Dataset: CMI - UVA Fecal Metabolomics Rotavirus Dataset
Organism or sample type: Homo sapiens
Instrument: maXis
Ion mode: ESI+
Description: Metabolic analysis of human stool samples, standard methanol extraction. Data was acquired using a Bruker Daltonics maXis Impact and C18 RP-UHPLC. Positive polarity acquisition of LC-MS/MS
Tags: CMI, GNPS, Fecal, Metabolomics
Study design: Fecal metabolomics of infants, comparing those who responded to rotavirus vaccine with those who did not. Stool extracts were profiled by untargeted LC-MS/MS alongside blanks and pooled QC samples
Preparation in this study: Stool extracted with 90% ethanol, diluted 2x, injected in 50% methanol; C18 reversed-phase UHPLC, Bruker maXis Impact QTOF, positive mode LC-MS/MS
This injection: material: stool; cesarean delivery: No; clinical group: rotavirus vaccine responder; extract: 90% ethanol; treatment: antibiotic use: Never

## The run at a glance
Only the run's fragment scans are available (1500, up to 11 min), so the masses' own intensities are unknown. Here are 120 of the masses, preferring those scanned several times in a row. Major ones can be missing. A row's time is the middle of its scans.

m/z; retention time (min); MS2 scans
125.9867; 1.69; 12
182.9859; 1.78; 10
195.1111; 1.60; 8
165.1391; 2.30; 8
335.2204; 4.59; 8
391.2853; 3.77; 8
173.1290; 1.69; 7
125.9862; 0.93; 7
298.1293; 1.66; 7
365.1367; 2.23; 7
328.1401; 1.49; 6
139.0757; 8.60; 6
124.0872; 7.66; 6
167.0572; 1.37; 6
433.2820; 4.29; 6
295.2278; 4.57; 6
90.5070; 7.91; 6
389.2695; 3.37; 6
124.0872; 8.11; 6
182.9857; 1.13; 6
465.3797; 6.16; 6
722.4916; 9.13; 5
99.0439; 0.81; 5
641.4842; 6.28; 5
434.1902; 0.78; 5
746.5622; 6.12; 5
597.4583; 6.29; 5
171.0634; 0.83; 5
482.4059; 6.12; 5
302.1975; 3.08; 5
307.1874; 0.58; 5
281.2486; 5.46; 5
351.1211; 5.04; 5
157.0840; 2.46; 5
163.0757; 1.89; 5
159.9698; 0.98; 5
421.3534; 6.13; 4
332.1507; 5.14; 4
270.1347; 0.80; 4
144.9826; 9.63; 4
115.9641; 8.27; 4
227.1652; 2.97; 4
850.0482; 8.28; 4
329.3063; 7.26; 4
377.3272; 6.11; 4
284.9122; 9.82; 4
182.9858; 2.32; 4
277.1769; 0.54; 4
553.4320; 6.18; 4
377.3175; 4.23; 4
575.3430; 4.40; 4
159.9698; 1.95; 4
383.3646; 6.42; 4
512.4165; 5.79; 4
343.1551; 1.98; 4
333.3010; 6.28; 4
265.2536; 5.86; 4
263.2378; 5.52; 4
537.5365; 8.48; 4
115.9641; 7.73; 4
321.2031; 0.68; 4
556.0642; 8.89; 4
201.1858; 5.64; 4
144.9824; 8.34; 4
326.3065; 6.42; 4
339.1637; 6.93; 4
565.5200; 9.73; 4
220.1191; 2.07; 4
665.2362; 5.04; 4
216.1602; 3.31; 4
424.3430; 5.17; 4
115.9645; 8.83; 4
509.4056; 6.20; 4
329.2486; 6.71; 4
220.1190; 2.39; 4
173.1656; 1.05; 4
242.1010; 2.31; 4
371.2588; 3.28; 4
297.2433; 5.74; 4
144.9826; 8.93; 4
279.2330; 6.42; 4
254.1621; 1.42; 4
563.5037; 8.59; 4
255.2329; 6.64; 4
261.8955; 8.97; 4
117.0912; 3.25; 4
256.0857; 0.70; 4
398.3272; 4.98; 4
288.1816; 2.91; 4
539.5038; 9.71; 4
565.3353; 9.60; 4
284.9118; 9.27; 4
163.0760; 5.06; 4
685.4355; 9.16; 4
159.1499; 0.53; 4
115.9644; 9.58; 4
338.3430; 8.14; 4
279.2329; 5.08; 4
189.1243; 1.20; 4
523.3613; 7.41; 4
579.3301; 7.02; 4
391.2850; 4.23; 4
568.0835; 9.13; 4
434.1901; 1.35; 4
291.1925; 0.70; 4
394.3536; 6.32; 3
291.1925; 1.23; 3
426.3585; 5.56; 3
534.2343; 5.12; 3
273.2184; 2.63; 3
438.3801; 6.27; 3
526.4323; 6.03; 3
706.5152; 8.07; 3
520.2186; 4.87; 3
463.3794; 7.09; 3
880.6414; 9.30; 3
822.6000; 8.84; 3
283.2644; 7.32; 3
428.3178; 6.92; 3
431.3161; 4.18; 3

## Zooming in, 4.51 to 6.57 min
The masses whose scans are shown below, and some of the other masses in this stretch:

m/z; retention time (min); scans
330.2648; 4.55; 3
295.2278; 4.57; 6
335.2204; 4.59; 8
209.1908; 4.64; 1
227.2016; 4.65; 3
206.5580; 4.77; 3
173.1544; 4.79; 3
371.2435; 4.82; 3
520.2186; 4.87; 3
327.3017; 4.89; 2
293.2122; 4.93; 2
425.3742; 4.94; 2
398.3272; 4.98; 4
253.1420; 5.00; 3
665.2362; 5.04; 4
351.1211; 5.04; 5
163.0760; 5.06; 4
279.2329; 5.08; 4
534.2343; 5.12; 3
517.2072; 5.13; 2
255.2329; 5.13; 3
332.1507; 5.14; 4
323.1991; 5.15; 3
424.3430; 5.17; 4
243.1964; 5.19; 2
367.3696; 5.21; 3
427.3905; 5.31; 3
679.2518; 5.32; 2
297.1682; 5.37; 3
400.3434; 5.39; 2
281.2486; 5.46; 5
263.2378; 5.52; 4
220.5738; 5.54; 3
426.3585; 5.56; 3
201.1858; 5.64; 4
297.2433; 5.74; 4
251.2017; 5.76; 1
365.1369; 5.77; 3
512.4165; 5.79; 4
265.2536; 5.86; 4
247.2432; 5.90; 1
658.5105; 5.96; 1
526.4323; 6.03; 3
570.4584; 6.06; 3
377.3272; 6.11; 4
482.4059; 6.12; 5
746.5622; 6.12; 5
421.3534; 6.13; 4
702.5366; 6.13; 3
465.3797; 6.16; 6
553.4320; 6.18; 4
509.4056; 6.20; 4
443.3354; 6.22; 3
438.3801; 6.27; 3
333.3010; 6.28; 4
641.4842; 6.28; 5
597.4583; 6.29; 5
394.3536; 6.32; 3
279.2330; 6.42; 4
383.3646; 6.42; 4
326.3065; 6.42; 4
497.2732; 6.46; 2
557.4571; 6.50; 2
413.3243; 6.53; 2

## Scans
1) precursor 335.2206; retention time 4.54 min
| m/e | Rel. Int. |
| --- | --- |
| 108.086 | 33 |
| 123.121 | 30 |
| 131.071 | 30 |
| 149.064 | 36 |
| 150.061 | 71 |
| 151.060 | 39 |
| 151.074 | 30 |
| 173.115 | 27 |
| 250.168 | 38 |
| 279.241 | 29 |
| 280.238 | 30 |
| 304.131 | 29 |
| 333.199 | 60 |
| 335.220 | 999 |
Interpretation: Best ion formula, uncertain: C18H32NaO4+. A better scan would help confirm this.

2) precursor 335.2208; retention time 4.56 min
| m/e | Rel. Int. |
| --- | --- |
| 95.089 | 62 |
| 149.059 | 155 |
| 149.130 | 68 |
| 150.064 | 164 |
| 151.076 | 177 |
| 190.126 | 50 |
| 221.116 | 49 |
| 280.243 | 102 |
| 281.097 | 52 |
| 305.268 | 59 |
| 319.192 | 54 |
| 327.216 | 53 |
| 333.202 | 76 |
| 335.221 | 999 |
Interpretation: Best ion formula, uncertain: C18H32NaO4+.

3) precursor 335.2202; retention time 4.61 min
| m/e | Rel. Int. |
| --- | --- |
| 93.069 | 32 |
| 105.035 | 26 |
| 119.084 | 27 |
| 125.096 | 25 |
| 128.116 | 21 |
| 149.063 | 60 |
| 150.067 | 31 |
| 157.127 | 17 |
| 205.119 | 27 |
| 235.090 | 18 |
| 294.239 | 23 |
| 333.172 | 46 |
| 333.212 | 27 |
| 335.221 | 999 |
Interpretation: Best ion formula, uncertain: C18H32NaO4+. A better scan would help confirm this.

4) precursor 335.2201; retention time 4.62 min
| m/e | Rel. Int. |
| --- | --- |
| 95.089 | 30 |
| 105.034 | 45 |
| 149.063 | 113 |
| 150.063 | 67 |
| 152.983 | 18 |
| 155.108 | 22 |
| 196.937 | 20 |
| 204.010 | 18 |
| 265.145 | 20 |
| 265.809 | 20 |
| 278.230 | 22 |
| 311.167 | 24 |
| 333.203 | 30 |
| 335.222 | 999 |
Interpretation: Best ion formula, uncertain: C18H32NaO4+. A better scan would help confirm this.

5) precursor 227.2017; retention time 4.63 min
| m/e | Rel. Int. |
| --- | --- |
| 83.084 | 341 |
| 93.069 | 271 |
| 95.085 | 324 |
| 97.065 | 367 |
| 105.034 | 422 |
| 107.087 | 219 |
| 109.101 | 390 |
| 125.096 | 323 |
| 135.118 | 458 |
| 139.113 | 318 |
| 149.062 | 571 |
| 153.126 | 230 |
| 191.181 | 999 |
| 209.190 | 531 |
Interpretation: Ion formula C14H27O2+; adduct and structure open. A better scan would help confirm this.

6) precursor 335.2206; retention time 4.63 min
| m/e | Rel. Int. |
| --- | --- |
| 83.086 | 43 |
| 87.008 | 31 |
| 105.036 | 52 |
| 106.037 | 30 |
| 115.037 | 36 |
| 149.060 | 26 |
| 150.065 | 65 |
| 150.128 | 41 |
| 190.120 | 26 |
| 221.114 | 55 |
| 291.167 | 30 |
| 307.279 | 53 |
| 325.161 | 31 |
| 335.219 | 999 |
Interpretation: Best ion formula, uncertain: C18H32NaO4+. A better scan would help confirm this.

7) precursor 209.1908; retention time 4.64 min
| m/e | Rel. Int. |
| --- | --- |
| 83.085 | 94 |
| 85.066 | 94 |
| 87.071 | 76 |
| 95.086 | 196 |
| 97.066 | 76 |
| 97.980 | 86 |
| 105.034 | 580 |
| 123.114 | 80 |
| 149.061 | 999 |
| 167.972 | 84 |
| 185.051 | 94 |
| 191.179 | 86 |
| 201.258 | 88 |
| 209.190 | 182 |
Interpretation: Best ion formula, uncertain: C14H25O+.

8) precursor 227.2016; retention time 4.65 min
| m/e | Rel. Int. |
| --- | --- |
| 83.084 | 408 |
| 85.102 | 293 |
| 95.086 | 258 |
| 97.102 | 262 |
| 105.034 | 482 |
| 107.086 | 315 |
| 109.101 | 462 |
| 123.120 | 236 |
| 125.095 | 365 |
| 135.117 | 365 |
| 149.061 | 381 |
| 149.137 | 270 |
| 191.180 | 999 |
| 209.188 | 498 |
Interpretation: Ion formula C14H27O2+; adduct and structure open.

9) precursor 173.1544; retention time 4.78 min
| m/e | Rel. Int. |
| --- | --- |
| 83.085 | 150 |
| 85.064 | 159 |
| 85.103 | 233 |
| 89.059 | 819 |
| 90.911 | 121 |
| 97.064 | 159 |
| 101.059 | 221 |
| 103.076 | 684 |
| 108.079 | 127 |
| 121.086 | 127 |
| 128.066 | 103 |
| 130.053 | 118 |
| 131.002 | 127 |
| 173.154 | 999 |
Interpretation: Ion formula C10H21O2+; adduct and structure open. A better scan would help confirm this.

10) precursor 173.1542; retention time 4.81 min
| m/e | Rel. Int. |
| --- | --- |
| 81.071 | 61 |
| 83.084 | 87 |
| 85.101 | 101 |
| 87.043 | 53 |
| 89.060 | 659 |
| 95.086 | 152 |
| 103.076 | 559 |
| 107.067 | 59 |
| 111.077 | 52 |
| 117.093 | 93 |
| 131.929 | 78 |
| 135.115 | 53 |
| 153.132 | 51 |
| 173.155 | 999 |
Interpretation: Likely formula C10H20O2 ([M+H]+, ion C10H21O2+). A better scan would help confirm this. Estimated probability 0.90.
Chance of each structure for C10H20O2 [M+H]+: Methyl nonanoate, CCCCCCCCC(=O)OC (0.23) | Capric acid, CCCCCCCCCC(=O)O (0.20) | 3-Methylbutyl 2-methylbutanoate, CCC(C)C(=O)OCCC(C)C (0.04) | none of these (0.53)
Annotated peaks: m/z 81.071 C6H9+ | m/z 85.101 C6H13+ | m/z 95.086 C7H11+ | m/z 103.076 C5H11O2+ | m/z 173.155 C10H21O2+ (precursor)

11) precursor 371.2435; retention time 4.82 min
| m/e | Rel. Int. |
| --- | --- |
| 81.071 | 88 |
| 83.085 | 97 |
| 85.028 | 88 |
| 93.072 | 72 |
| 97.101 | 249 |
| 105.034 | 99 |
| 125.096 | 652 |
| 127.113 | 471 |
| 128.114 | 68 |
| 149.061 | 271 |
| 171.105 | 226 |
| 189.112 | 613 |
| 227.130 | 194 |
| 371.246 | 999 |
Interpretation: Best ion formula, uncertain: C20H35O6+. A better scan would help confirm this. Estimated probability 0.78.
Annotated peaks: m/z 81.071 C6H9+ | m/z 85.028 C4H5O2+ | m/z 97.101 C7H13+ | m/z 105.034 C7H5O+ | m/z 125.096 C8H13O+ | m/z 127.113 C8H15O+ | m/z 149.061 C9H9O2+ | m/z 189.112 C9H17O4+ | m/z 371.246 C20H35O6+ (precursor)

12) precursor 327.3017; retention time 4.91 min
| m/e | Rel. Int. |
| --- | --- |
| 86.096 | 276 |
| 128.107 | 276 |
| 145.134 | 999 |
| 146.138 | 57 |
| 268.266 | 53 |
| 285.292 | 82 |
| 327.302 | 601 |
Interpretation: Likely formula C19H38N2O2 ([M+H]+, ion C19H39N2O2+). Estimated probability 0.99. Class: Carboximidic acids and derivatives.
Chance of each structure for C19H38N2O2 [M+H]+: CCCCCCCCCCCC(=O)NCCCCCNC(C)=O (in silico) (0.21) | none of these (0.79)
Annotated peaks: m/z 86.096 C5H12N+ | m/z 128.107 C7H14NO+ | m/z 145.134 C7H17N2O+ | m/z 327.302 C19H39N2O2+ (precursor)

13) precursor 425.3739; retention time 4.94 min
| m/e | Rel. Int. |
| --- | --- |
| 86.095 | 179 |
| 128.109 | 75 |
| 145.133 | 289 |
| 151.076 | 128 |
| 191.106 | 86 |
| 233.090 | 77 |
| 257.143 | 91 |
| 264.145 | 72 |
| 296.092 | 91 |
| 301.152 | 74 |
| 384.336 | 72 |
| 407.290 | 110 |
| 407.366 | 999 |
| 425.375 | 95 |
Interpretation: Likely formula C25H48N2O3 ([M+H]+, ion C25H49N2O3+). A better scan would help confirm this. Estimated probability 0.90.
Annotated peaks: m/z 151.076 C9H11O2+ | m/z 191.106 C12H15O2+ | m/z 407.366 C25H47N2O2+ | m/z 425.375 C25H49N2O3+ (precursor)

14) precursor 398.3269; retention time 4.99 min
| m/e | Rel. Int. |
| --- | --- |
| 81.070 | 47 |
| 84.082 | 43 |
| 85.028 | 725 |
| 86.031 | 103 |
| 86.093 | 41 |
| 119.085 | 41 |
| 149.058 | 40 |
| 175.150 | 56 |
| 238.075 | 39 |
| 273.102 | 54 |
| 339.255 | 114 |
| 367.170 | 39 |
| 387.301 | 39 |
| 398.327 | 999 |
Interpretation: Ion formula C23H44NO4+; adduct and structure open. Estimated probability 0.97. Class: Fatty Acyls.
Annotated peaks: m/z 81.070 C6H9+ | m/z 85.028 C4H5O2+ | m/z 119.085 C9H11+ | m/z 339.255 C20H35O4+ | m/z 398.327 C23H44NO4+ (precursor)

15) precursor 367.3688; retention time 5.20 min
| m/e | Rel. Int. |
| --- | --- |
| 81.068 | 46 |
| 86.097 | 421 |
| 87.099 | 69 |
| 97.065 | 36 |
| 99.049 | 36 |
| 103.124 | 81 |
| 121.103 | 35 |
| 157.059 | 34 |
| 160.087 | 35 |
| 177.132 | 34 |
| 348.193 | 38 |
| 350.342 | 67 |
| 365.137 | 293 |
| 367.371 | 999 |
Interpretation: Tentatively the lipid FA 18:1 amide of cadaverine (C23H46N2O, [M+H]+). Estimated probability 0.50.
Annotated peaks: m/z 86.097 C5H12N+ | m/z 97.065 C6H9O+ | m/z 103.124 C5H15N2+ | m/z 350.342 C23H44NO+ | m/z 367.371 C23H47N2O+ (precursor)

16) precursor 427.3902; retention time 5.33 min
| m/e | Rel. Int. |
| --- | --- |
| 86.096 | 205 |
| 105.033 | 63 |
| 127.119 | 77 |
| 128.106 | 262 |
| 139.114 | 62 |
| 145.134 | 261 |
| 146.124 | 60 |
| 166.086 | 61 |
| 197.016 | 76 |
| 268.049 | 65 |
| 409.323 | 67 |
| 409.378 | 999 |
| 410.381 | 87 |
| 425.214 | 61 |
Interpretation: Best ion formula, uncertain: C25H51N2O3+.

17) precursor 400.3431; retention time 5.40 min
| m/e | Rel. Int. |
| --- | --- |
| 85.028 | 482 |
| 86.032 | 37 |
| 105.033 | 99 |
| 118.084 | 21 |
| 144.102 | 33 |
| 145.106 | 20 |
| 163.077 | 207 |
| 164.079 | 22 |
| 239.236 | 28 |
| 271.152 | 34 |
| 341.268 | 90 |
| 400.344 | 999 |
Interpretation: [M+H]+ of CAR 16:0, C23H45NO4 (rule-based lipid annotation).
Annotated peaks: m/z 85.028 C4H5O2+ | m/z 105.033 C7H5O+ | m/z 144.102 C7H14NO2+ | m/z 341.268 C20H37O4+ | m/z 400.344 C23H46NO4+ (precursor)

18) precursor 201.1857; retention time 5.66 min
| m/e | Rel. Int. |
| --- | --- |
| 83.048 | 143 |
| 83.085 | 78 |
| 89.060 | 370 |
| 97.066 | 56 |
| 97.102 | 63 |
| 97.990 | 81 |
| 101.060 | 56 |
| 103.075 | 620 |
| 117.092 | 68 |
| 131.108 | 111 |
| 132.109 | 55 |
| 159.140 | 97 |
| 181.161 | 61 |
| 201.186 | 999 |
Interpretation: Ion formula C12H25O2+; adduct and structure open. Estimated probability 0.99.
Chance of each structure for C12H24O2 [M+H]+: Dodecanoic acid, CCCCCCCCCCCC(=O)O (0.26) | Methyl undecanoate, CCCCCCCCCCC(=O)OC (0.16) | Decyl acetate, CCCCCCCCCCOC(C)=O (0.07) | 5-methylhexyl 3-methylbutanoate, CC(C)CCCCOC(=O)CC(C)C (0.04) | none of these (0.47)
Annotated peaks: m/z 83.048 C5H7O+ | m/z 83.085 C6H11+ | m/z 97.066 C6H9O+ | m/z 97.102 C7H13+ | m/z 101.060 C5H9O2+ | m/z 103.075 C5H11O2+ | m/z 117.092 C6H13O2+ | m/z 201.186 C12H25O2+ (precursor)

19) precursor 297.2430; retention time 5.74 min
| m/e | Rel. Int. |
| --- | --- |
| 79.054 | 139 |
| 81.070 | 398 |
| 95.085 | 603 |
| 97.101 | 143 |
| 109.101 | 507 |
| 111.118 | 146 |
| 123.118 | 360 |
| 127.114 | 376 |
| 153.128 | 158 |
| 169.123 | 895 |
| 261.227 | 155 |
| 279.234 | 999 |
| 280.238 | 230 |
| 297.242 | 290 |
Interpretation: Ion formula C18H33O3+; adduct and structure open. Estimated probability 1.00.
Annotated peaks: m/z 79.054 C6H7+ | m/z 81.070 C6H9+ | m/z 95.085 C7H11+ | m/z 97.101 C7H13+ | m/z 109.101 C8H13+ | m/z 111.118 C8H15+ | m/z 123.118 C9H15+ | m/z 153.128 C10H17O+ | m/z 169.123 C10H17O2+ | m/z 279.234 C18H31O2+ | m/z 297.242 C18H33O3+ (precursor)

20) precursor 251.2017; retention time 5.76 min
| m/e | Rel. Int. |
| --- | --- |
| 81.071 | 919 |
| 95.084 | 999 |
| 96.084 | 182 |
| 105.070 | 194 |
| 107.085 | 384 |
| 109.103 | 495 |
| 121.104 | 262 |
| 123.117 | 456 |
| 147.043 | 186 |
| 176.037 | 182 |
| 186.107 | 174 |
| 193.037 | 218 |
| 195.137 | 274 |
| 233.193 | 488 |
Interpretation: By mass alone: 123.117 C9H15+, 105.070 C8H9+, 81.071 C6H9+. No formula scored well. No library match.

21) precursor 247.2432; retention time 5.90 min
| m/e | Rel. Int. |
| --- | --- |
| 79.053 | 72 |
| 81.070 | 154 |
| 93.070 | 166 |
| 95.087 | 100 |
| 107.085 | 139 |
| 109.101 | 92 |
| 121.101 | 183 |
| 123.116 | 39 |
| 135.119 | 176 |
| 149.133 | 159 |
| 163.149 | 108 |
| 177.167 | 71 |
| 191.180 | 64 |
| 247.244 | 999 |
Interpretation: Ion formula C18H31+; adduct and structure open. Estimated probability 1.00.
Annotated peaks: m/z 81.070 C6H9+ | m/z 93.070 C7H9+ | m/z 95.087 C7H11+ | m/z 107.085 C8H11+ | m/z 109.101 C8H13+ | m/z 121.101 C9H13+ | m/z 149.133 C11H17+ | m/z 163.149 C12H19+ | m/z 191.180 C14H23+ | m/z 247.244 C18H31+ (precursor)

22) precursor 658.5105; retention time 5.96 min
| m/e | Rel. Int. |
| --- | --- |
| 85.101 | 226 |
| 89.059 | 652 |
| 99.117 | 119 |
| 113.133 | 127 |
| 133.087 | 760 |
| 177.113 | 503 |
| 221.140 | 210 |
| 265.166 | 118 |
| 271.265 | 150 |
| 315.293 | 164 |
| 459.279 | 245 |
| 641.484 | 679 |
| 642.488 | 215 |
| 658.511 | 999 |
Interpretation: Ion formula C33H72NO11+; adduct and structure open. Estimated probability 0.99. Class: Organooxygen compounds.
Annotated peaks: m/z 85.101 C6H13+ | m/z 89.059 C4H9O2+ | m/z 99.117 C7H15+ | m/z 113.133 C8H17+ | m/z 133.087 C6H13O3+ | m/z 177.113 C8H17O4+ | m/z 265.166 C12H25O6+ | m/z 315.293 C22H37N+• | m/z 459.279 C20H43O11+ | m/z 641.484 C33H69O11+ | m/z 658.511 C33H72NO11+ (precursor)

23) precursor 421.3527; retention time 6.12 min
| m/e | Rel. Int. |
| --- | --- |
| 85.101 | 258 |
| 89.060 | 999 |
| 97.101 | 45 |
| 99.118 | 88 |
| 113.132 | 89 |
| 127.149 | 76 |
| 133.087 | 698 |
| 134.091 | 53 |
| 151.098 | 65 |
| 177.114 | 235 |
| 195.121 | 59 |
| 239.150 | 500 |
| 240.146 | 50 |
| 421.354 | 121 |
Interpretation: Likely formula C23H48O6 ([M+H]+, ion C23H49O6+). Estimated probability 0.94. Class: Organooxygen compounds.
Chance of each structure for C23H48O6 [M+H]+: 2-[2-[2-[2-(2-tridecoxyethoxy)ethoxy]ethoxy]ethoxy]ethanol, CCCCCCCCCCCCCOCCOCCOCCOCCOCCO (0.46) | CC(C)CC(C)CC(C)CC(C)COCCOCCOCCOCCOCCO (0.04) | CC(C)CC(C)CCCC(C)CCOCCOCCOCCOCCOCCO (0.03) | none of these (0.47)
Annotated peaks: m/z 85.101 C6H13+ | m/z 97.101 C7H13+ | m/z 127.149 C9H19+ | m/z 151.098 C6H15O4+ | m/z 239.150 C10H23O6+ | m/z 421.354 C23H49O6+ (precursor)

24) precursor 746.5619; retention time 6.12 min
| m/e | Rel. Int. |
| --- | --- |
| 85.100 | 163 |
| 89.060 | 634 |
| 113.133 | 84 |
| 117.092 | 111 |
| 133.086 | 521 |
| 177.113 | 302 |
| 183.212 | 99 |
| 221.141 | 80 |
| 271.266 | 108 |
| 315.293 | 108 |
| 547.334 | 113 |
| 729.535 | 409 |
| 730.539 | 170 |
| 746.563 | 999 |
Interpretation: Likely formula C37H76O13 ([M+NH4]+, ion C37H80NO13+). Estimated probability 0.95. Class: Organooxygen compounds.
Chance of each structure for C37H76O13 [M+NH4]+: CCCCCCCCCCCCCOCCOCCOCCOCCOCCOCCOCCOCCOCCOCCOCCOCCO (0.34) | CC(C)CCCCCCCCCCOCCOCCOCCOCCOCCOCCOCCOCCOCCOCCOCCOCCO (0.06) | none of these (0.60)
Annotated peaks: m/z 89.060 C4H9O2+ | m/z 113.133 C8H17+ | m/z 117.092 C6H13O2+ | m/z 133.086 C6H13O3+ | m/z 177.113 C8H17O4+ | m/z 183.212 C13H27+ | m/z 221.141 C13H19NO2+• | m/z 315.293 C22H37N+• | m/z 547.334 C24H51O13+ | m/z 729.535 C37H77O13+ | m/z 746.563 C37H80NO13+ (precursor)

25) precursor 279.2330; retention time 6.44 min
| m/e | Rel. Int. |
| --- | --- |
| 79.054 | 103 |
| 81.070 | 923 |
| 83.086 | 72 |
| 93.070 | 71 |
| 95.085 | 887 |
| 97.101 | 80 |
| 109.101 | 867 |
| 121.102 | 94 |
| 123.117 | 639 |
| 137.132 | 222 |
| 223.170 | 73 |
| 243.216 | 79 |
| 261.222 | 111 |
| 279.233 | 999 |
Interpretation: Level 3: C18H30O2 | [M+H]+ | FA 18:3 or isomer. Belongs to fatty acid.
Annotated peaks: m/z 79.054 C6H7+ | m/z 81.070 C6H9+ | m/z 83.086 C6H11+ | m/z 93.070 C7H9+ | m/z 95.085 C7H11+ | m/z 97.101 C7H13+ | m/z 109.101 C8H13+ | m/z 121.102 C9H13+ | m/z 123.117 C9H15+ | m/z 137.132 C10H17+ | m/z 223.170 C14H23O2+ | m/z 261.222 C18H29O+ | m/z 279.233 C18H31O2+ (precursor)

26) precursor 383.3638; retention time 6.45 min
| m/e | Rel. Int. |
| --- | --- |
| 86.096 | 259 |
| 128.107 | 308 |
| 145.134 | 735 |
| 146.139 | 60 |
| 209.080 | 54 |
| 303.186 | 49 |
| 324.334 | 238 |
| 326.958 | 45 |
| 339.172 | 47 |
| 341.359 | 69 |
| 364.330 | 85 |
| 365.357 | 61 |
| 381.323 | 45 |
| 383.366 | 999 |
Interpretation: Likely formula C23H46N2O2 ([M+H]+, ion C23H47N2O2+). Estimated probability 0.78.
Chance of each structure for C23H46N2O2 [M+H]+: CCCCCCCCCCCCCCCC(=O)NCCCCCNC(C)=O (in silico) (0.11) | none of these (0.89)
Annotated peaks: m/z 86.096 C5H12N+ | m/z 128.107 C7H14NO+ | m/z 145.134 C7H17N2O+ | m/z 383.366 C23H47N2O2+ (precursor)

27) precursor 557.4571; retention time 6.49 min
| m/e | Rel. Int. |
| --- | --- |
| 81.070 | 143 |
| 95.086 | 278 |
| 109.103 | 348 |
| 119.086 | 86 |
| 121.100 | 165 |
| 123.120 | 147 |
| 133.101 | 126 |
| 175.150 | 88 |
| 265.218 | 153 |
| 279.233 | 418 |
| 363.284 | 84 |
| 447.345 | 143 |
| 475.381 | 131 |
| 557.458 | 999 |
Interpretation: Appears at about the same time as scan 25, and together they fit one molecule, C18H30O2, as [M+H]+ there and [2M+H]+ here. That would make the ion C36H61O4+.

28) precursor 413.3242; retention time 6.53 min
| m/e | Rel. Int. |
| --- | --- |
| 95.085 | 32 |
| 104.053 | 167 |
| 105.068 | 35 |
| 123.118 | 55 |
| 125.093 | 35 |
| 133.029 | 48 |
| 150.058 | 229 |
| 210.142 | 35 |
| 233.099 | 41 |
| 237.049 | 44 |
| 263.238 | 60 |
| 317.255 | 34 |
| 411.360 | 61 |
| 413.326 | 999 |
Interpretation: No formula scored well. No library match.

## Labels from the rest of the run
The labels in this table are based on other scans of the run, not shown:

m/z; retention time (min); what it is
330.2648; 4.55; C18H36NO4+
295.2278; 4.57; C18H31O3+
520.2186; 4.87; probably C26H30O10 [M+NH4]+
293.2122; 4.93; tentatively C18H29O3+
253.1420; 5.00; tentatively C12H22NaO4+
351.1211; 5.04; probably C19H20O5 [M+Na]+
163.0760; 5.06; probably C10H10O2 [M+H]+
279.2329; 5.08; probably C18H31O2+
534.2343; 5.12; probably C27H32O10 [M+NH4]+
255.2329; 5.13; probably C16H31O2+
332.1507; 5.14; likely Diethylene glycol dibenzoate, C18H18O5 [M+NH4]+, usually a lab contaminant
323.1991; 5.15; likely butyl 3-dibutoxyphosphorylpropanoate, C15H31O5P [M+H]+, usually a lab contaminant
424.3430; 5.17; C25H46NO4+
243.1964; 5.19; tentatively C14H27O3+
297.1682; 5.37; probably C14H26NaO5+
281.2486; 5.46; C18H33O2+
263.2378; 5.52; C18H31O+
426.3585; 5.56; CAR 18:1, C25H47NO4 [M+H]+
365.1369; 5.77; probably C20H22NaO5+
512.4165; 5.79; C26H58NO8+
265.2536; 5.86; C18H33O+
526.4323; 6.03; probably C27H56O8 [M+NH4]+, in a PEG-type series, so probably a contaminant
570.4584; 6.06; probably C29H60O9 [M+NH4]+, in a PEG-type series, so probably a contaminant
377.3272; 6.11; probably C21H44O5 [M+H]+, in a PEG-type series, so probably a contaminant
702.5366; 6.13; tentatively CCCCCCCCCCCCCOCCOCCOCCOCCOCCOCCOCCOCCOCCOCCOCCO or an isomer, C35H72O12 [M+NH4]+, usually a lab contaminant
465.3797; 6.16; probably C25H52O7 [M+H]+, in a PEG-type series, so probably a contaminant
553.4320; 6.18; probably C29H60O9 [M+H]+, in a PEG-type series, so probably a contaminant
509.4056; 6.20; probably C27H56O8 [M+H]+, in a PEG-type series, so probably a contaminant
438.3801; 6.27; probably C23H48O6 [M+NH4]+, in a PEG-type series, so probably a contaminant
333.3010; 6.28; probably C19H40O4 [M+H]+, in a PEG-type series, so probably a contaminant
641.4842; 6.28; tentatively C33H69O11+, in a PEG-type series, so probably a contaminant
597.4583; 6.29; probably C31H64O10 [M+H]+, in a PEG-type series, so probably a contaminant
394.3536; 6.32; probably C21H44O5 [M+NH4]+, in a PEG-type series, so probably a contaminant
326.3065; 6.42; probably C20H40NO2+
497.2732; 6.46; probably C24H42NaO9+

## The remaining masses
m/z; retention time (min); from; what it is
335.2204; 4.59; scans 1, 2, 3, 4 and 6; tentatively C18H32NaO4+
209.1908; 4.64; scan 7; tentatively C14H25O+
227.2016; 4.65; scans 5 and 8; probably C14H27O2+
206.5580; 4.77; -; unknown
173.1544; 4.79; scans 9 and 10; probably C10H20O2 [M+H]+
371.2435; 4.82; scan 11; tentatively C20H35O6+
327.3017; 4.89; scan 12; probably C19H38N2O2 [M+H]+
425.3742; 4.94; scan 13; probably C25H48N2O3 [M+H]+
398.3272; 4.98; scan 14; C23H44NO4+
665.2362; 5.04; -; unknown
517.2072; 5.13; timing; probably [M+H]+ of the molecule that gives 534.2343 (C27H32O10)
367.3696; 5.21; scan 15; tentatively FA 18:1 amide of cadaverine, C23H46N2O [M+H]+
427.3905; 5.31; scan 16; tentatively C25H51N2O3+
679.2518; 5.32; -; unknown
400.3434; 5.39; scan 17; CAR 16:0, C23H45NO4 [M+H]+
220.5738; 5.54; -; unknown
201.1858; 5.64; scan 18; C12H25O2+
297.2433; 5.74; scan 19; C18H33O3+
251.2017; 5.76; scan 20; unknown
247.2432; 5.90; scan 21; C18H31+
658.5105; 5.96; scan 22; C33H72NO11+, in a PEG-type series, so probably a contaminant
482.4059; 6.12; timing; probably [M+NH4]+ of the molecule that gives 465.3797 (C25H52O7), in a PEG-type series, so probably a contaminant
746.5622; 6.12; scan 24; probably C37H76O13 [M+NH4]+, in a PEG-type series, so probably a contaminant
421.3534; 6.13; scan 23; probably C23H48O6 [M+H]+, in a PEG-type series, so probably a contaminant
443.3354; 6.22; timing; probably [M+Na]+ of the molecule that gives 438.3801 (C23H48O6), in a PEG-type series, so probably a contaminant
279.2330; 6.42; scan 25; tentatively FA 18:3 or an isomer, C18H30O2 [M+H]+
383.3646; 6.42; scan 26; probably C23H46N2O2 [M+H]+
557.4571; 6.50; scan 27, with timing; probably [2M+H]+ of the molecule that gives 279.2330 (tentatively FA 18:3 or an isomer)
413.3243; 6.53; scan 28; unknown

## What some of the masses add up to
- At 5.12 min, 2 masses probably come from one molecule, C27H32O10: 534.2343 [M+NH4]+ and 517.2072 [M+H]+.
- At 6.16 min, 2 masses probably come from one molecule, C25H52O7, in a PEG-type series, so probably a contaminant: 465.3797 [M+H]+ and 482.4059 [M+NH4]+.
- At 6.27 min, 2 masses probably come from one molecule, C23H48O6, in a PEG-type series, so probably a contaminant: 438.3801 [M+NH4]+ and 443.3354 [M+Na]+.
- At 6.42 min, 2 masses probably come from one molecule, tentatively FA 18:3 or an isomer (C18H30O2): 279.2330 [M+H]+ and 557.4571 [2M+H]+.